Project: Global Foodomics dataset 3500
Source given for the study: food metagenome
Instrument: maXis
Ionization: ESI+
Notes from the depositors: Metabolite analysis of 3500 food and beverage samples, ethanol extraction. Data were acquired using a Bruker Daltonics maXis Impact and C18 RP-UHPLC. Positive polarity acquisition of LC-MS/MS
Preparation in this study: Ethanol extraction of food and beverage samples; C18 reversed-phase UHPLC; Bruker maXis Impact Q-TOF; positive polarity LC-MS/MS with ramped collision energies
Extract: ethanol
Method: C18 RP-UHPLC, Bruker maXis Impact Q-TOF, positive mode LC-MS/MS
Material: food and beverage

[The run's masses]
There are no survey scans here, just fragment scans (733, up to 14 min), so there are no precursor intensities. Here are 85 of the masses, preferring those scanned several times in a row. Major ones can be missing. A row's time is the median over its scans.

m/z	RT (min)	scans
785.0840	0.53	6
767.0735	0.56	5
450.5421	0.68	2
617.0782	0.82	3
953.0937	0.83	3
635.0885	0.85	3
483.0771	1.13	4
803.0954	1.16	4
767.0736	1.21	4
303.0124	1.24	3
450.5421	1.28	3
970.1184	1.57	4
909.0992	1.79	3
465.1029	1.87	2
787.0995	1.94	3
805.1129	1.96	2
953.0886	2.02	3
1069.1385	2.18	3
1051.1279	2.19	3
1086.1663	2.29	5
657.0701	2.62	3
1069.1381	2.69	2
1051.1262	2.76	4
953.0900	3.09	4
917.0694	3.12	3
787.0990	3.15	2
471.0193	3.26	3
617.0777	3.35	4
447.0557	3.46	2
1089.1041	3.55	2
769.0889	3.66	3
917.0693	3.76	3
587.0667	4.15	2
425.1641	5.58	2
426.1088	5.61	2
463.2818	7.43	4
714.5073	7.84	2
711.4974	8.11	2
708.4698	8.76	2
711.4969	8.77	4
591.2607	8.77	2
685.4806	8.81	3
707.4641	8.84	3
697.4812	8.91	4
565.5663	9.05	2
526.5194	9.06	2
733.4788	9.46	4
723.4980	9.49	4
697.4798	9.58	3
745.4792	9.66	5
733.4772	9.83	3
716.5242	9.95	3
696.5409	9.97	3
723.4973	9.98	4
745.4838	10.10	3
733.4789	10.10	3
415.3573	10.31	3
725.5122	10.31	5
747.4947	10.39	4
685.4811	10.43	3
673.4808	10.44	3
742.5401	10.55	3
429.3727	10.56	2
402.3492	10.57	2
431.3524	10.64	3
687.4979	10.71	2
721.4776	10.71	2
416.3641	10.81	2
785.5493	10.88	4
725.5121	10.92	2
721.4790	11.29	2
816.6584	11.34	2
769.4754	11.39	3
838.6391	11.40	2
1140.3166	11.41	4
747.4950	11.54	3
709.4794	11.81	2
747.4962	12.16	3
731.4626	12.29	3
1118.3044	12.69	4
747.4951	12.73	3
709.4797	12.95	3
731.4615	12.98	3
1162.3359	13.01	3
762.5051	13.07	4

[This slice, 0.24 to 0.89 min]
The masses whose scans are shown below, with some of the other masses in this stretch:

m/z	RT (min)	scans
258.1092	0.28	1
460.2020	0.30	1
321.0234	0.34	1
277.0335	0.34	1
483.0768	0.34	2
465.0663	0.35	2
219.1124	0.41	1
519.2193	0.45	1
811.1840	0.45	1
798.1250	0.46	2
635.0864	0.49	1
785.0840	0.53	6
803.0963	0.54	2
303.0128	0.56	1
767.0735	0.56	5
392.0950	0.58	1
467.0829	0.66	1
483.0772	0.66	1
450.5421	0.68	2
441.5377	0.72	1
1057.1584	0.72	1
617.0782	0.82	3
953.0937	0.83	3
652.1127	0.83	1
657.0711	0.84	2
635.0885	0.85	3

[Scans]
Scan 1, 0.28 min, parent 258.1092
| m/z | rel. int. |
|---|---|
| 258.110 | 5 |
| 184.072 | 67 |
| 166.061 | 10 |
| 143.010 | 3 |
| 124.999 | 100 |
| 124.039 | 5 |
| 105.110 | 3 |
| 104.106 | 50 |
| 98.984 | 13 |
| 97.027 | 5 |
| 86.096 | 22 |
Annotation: Level 2: Glycero-3-phosphocholine | C8H20NO6P | [M+H]+ | C[N+](C)(C)CCOP(=O)([O-])OCC(O)CO.
Assigned peaks:
86.096: C5H12N+
98.984: H4O4P+
104.106: C5H14NO+ choline
124.999: C2H6O4P+
166.061: C5H13NO3P+ (loss of C3H8O3)
184.072: C5H15NO4P+ phosphocholine head group
258.110: C8H21NO6P+ precursor

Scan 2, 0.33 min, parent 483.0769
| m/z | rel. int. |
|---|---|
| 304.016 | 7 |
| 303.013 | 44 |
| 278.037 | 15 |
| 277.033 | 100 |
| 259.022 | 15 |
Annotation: Ion C20H19O14+, likely [M+H]+ of C20H18O14; structure open.
Assigned peaks:
259.022: C13H7O6+
277.033: C13H9O7+

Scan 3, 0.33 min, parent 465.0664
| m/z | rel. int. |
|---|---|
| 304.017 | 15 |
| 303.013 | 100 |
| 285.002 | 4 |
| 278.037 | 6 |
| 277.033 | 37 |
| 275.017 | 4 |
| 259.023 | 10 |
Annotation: Best ion formula, uncertain: C20H17O13+.
Assigned peaks:
259.023: C13H7O6+
277.033: C13H9O7+

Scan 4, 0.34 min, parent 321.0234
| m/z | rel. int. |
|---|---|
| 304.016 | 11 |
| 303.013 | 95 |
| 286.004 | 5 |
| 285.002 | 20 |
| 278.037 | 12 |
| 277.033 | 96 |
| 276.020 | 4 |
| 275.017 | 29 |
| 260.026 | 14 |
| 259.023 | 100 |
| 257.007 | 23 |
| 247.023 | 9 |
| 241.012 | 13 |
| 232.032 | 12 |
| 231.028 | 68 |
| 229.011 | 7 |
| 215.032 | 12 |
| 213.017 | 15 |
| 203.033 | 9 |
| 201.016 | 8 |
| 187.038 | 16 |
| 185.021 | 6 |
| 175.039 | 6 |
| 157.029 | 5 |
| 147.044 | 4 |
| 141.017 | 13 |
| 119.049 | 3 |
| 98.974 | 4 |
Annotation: The ion is C14H9O9+.
Assigned peaks:
141.017: C6H5O4+
175.039: C10H7O3+
187.038: C11H7O3+
203.033: C11H7O4+
215.032: C12H7O4+
231.028: C12H7O5+ (loss of C2H2O4)
247.023: C12H7O6+ (loss of C2H2O3)
259.023: C13H7O6+ (loss of CH2O3)
275.017: C13H7O7+ (loss of CH2O2)
277.033: C13H9O7+ (loss of CO2)

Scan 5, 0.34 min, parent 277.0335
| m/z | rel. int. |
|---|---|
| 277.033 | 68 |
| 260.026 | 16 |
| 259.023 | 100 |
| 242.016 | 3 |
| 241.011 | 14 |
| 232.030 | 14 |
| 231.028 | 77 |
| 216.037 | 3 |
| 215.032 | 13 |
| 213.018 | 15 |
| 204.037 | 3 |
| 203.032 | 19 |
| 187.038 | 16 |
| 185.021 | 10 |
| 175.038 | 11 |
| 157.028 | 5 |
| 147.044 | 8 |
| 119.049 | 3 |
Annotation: The ion is C13H9O7+.
Assigned peaks:
147.044: C9H7O2+
175.038: C10H7O3+
187.038: C11H7O3+ (loss of C2H2O4)
203.032: C11H7O4+ (loss of C2H2O3)
215.032: C12H7O4+ (loss of CH2O3)
231.028: C12H7O5+ (loss of CH2O2)
259.023: C13H7O6+ (loss of H2O)
277.033: C13H9O7+ precursor

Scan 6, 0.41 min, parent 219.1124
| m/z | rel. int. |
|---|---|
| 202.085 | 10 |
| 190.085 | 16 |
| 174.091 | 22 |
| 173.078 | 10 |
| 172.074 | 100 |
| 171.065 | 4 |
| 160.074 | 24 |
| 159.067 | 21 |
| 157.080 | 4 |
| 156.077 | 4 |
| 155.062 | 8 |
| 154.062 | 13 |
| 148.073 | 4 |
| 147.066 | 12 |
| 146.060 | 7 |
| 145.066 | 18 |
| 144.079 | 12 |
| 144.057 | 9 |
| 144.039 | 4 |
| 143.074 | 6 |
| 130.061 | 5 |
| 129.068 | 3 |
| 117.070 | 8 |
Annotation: Ion C12H15N2O2+, likely [M+H]+ of C12H14N2O2; structure open.
Ranked candidates for C12H14N2O2 [M+H]+:
0.10 OCC1NCCc2c1[nH]c1ccc(O)cc21 (in silico)
0.09 OCC1NCCc2c1[nH]c1c(O)cccc21
0.07 OCC1NCCc2c1[nH]c1cc(O)ccc21 (in silico)
0.04 OCC1NCCc2c1[nH]c1cccc(O)c21
0.70 something else
Assigned peaks:
117.070: C9H9+
146.060: C9H8NO+ (loss of C3H7NO)
147.066: C9H9NO+•
159.067: C10H9NO+•
160.074: C10H10NO+ (loss of C2H5NO)
172.074: C11H10NO+ (loss of CH5NO)
174.091: C11H12NO+ (loss of CH3NO)
190.085: C11H12NO2+ (loss of CH3N)
202.085: C12H12NO2+ (loss of NH3)

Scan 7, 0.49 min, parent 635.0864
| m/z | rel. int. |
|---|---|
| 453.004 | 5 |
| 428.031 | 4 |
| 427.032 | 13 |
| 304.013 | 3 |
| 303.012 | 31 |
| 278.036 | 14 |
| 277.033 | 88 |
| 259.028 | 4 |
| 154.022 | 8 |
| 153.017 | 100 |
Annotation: Ion C27H23O18+, likely [M+H]+ of C27H22O18; structure open. Likely class: Tannins.
Assigned peaks:
153.017: C7H5O4+
259.028: C6H11O11+
277.033: C13H9O7+
427.032: C13H15O16+

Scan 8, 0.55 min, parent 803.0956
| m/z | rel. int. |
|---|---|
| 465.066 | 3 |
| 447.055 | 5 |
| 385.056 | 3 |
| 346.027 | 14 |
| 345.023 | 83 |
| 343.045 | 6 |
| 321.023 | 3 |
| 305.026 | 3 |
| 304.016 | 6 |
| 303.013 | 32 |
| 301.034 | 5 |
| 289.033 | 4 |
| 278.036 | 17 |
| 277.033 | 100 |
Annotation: Ion C34H27O23+, likely [M+H]+ of C34H26O23; structure open. Likely class: Tannins.
Assigned peaks:
277.033: C13H9O7+
289.033: C14H9O7+
301.034: C15H9O7+
343.045: C17H11O8+
345.023: C16H9O9+
447.055: C20H15O12+

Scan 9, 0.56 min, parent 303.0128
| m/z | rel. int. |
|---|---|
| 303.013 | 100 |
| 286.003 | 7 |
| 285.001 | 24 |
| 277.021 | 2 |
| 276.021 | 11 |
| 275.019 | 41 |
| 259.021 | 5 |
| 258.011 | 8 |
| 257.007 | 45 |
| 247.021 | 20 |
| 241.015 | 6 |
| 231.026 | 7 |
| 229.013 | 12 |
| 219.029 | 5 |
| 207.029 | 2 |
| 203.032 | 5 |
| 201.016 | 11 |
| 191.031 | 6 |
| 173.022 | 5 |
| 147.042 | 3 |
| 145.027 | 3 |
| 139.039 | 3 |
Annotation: Neutral formula C14H6O8 ([M+H]+); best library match Ellagic acid, SMILES O=c1oc2c(O)c(O)cc3c(=O)oc4c(O)c(O)cc1c4c23.
Assigned peaks:
203.032: C11H7O4+ (loss of C3O4)
219.029: C11H7O5+ (loss of C3O3)
231.026: C12H7O5+ (loss of C2O3)
247.021: C12H7O6+ (loss of C2O2)
259.021: C13H7O6+ (loss of CO2)
275.019: C13H7O7+ (loss of CO)
303.013: C14H7O8+ precursor

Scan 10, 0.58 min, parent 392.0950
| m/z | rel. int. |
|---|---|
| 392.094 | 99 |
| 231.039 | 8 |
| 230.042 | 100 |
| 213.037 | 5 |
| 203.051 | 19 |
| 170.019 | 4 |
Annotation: Ion C16H19NNaO9+, likely [M+Na]+ of C16H19NO9; structure open.
Ranked candidates for C16H19NO9 [M+Na]+:
0.16 O=C(O)CC1(OC2OC(CO)C(O)C(O)C2O)C(=O)Nc2ccccc21
0.84 something else
Assigned peaks:
203.051: C6H12NaO6+
230.042: C10H9NNaO4+
392.094: C16H19NNaO9+ precursor

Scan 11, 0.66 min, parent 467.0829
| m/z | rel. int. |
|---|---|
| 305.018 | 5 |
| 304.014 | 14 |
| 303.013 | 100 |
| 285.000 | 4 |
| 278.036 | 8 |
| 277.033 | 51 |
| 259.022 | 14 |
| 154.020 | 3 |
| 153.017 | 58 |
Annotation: Best ion formula, uncertain: C20H19O13+.
Assigned peaks:
153.017: C7H5O4+
259.022: C13H7O6+
277.033: C13H9O7+

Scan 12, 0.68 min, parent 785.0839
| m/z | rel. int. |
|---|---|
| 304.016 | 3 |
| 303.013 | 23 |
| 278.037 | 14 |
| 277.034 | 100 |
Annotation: Elutes with scan 8, and the two masses fit one molecule, C34H26O23, as [M+H]+ there and [M+H-H2O]+ here. So this ion is probably C34H25O22+.
Assigned peaks:
277.034: C13H9O7+

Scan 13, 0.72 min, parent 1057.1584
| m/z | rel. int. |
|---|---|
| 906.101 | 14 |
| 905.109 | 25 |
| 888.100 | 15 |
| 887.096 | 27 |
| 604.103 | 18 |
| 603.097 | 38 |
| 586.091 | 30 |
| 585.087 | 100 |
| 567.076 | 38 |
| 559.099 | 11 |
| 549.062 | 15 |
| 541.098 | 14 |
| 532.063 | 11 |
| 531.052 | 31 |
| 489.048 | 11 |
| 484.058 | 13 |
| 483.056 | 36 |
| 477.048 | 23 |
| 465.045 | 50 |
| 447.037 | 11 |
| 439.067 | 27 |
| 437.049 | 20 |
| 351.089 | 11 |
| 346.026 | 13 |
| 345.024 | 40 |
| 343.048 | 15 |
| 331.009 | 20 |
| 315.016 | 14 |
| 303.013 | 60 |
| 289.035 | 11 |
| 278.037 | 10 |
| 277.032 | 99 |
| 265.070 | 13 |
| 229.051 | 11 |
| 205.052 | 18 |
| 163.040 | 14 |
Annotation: [M+H]+ of C49H36O27; a weak lead is O=C1OCC(O)C(C2OC(=O)c3cc(O)c(O)c(O)c3-c3c(O)c(O)c(O)c4c3C(=O)OC2C4c2c(O)cc(O)c3c2OC(c2ccc(O)c(O)c2)C(O)C3)OC(=O)c2cc(O)c(O)c(O)c2-c2c1cc(O)c(O)c2O or something close to it. Likely class: Tannins.
Ranked candidates for C49H36O27 [M+H]+:
0.22 O=C1OCC(O)C(C2OC(=O)c3cc(O)c(O)c(O)c3-c3c(O)c(O)c(O)c4c3C(=O)OC2C4c2c(O)cc(O)c3c2OC(c2ccc(O)c(O)c2)C(O)C3)OC(=O)c2cc(O)c(O)c(O)c2-c2c1cc(O)c(O)c2O
0.06 O=C1OCC(O)C(C2OC(=O)c3cc(O)c(O)c(O)c3-c3c(O)c(O)c(O)c4c3C(=O)OC2C4c2c(O)cc3c(c2O)CC(O)C(c2ccc(O)c(O)c2)O3)OC(=O)c2cc(O)c(O)c(O)c2-c2c1cc(O)c(O)c2O
0.72 something else
Assigned peaks:
265.070: C13H13O6+
277.032: C13H9O7+
289.035: C14H9O7+
315.016: C8H11O13+
343.048: C10H15O13+
345.024: C16H9O9+
351.089: C13H19O11+
437.049: C22H13O10+
447.037: C16H15O15+
465.045: C23H13O11+
477.048: C17H17O16+
489.048: C18H17O16+
887.096: C41H27O23+
888.100: C41H28O23+•
905.109: C45H29O21+
906.101: C48H26O19+•

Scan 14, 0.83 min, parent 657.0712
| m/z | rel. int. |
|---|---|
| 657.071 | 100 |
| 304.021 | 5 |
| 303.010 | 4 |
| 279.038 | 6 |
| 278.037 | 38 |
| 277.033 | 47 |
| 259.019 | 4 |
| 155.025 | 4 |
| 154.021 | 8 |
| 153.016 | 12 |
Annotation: [M+Na]+ of C27H22O18; a weak lead is O=C(OC1C(O)OC2COC(=O)c3cc(O)c(O)c(O)c3-c3c(cc(O)c(O)c3O)C(=O)OC1C2O)c1cc(O)c(O)c(O)c1 or something close to it. Likely class: Tannins. Another ion of the same compound would help confirm this.
Assigned peaks:
153.016: C5H6NaO4+
259.019: C11H8NaO6+
277.033: C13H9O7+
304.021: C14H8O8+•
657.071: C27H22NaO18+ precursor

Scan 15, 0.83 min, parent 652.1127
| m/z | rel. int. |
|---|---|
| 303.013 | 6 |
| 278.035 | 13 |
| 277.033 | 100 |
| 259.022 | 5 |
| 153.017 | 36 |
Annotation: Elutes with scan 14, and the two masses fit one molecule, C27H22O18, as [M+Na]+ there and [M+NH4]+ here. So this ion is probably C27H26NO18+.
Assigned peaks:
153.017: C7H5O4+
259.022: C13H7O6+
277.033: C13H9O7+

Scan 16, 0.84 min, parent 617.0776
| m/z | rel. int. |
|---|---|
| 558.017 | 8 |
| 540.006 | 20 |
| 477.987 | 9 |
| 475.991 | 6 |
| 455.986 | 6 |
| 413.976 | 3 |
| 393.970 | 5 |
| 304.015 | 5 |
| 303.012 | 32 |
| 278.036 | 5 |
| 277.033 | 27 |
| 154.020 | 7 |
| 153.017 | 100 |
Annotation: [M+H-H2O]+ of C27H22O18; probably Corilagin, O=C(OC1OC2COC(=O)c3cc(O)c(O)c(O)c3-c3c(cc(O)c(O)c3O)C(=O)OC(C2O)C1O)c1cc(O)c(O)c(O)c1 or a near isomer.
Ranked candidates for C27H22O18 [M+H-H2O]+:
0.16 Corilagin, O=C(OC1OC2COC(=O)c3cc(O)c(O)c(O)c3-c3c(cc(O)c(O)c3O)C(=O)OC(C2O)C1O)c1cc(O)c(O)c(O)c1
0.84 something else
Assigned peaks:
153.017: C7H5O4+
277.033: C13H9O7+

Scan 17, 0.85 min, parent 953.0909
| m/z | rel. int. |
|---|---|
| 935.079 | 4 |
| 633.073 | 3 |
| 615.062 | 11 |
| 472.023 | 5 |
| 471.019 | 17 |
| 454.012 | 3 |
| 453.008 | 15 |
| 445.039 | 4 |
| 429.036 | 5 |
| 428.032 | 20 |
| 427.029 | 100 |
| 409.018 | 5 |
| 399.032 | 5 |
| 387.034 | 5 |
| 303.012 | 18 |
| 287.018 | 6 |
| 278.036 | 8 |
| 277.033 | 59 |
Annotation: [M+H]+ of C41H28O27; a weak lead is O=C(O)c1cc(O)c(O)c(O)c1Oc1cc2c(c(O)c1O)-c1c(cc(O)c(O)c1O)C(=O)OCC1OC(O)C3OC(=O)c4cc(O)c(O)c(O)c4-c4c(cc(O)c(O)c4O)C(=O)OC3C1OC2=O or something close to it.
Assigned peaks:
277.033: C13H9O7+
387.034: C18H11O10+
399.032: C19H11O10+
427.029: C20H11O11+
471.019: C21H11O13+
935.079: C41H27O26+ (loss of H2O)

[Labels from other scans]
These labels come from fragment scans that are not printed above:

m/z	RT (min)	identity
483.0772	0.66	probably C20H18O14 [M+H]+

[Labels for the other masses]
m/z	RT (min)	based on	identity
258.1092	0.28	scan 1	putatively Glycero-3-phosphocholine, C8H20NO6P [M+H]+
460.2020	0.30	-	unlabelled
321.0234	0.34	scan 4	C14H9O9+
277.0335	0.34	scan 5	C13H9O7+
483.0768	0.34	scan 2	probably C20H18O14 [M+H]+
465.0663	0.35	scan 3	tentatively C20H17O13+
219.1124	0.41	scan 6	probably C12H14N2O2 [M+H]+
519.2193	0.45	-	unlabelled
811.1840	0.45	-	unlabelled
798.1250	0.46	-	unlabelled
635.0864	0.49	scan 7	probably C27H22O18 [M+H]+
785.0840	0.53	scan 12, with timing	probably [M+H-H2O]+ of the molecule that gives 803.0963 (C34H26O23)
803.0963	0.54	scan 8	probably C34H26O23 [M+H]+
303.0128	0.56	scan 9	putatively Ellagic acid, C14H6O8 [M+H]+
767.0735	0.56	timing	probably [M+H-2H2O]+ of the molecule that gives 803.0963 (C34H26O23)
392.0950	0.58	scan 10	probably C16H19NO9 [M+Na]+
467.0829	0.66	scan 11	tentatively C20H19O13+
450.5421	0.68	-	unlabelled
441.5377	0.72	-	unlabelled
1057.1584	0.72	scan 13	tentatively O=C1OCC(O)C(C2OC(=O)c3cc(O)c(O)c(O)c3-c3c(O)c(O)c(O)c4c3C(=O)OC2C4c2c(O)cc(O)c3c2OC(c2ccc(O)c(O)c2)C(O)C3)OC(=O)c2cc(O)c(O)c(O)c2-c2c1cc(O)c(O)c2O or an isomer, C49H36O27 [M+H]+
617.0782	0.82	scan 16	likely Corilagin or an isomer, C27H22O18 [M+H-H2O]+
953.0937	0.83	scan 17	tentatively O=C(O)c1cc(O)c(O)c(O)c1Oc1cc2c(c(O)c1O)-c1c(cc(O)c(O)c1O)C(=O)OCC1OC(O)C3OC(=O)c4cc(O)c(O)c(O)c4-c4c(cc(O)c(O)c4O)C(=O)OC3C1OC2=O or an isomer, C41H28O27 [M+H]+
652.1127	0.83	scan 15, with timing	probably [M+NH4]+ of the molecule that gives 617.0782 (likely Corilagin or an isomer)
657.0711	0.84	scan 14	tentatively O=C(OC1C(O)OC2COC(=O)c3cc(O)c(O)c(O)c3-c3c(cc(O)c(O)c3O)C(=O)OC1C2O)c1cc(O)c(O)c(O)c1 or an isomer, C27H22O18 [M+Na]+
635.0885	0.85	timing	probably [M+H]+ of the molecule that gives 617.0782 (likely Corilagin or an isomer)

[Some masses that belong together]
- At 0.54 min, 3 masses probably come from one molecule, C34H26O23: 803.0963 [M+H]+, 785.0840 [M+H-H2O]+ and 767.0735 [M+H-2H2O]+.
- At 0.82 min, 3 masses probably come from one molecule, likely Corilagin or an isomer (C27H22O18): 617.0782 [M+H-H2O]+, 635.0885 [M+H]+ and 652.1127 [M+NH4]+.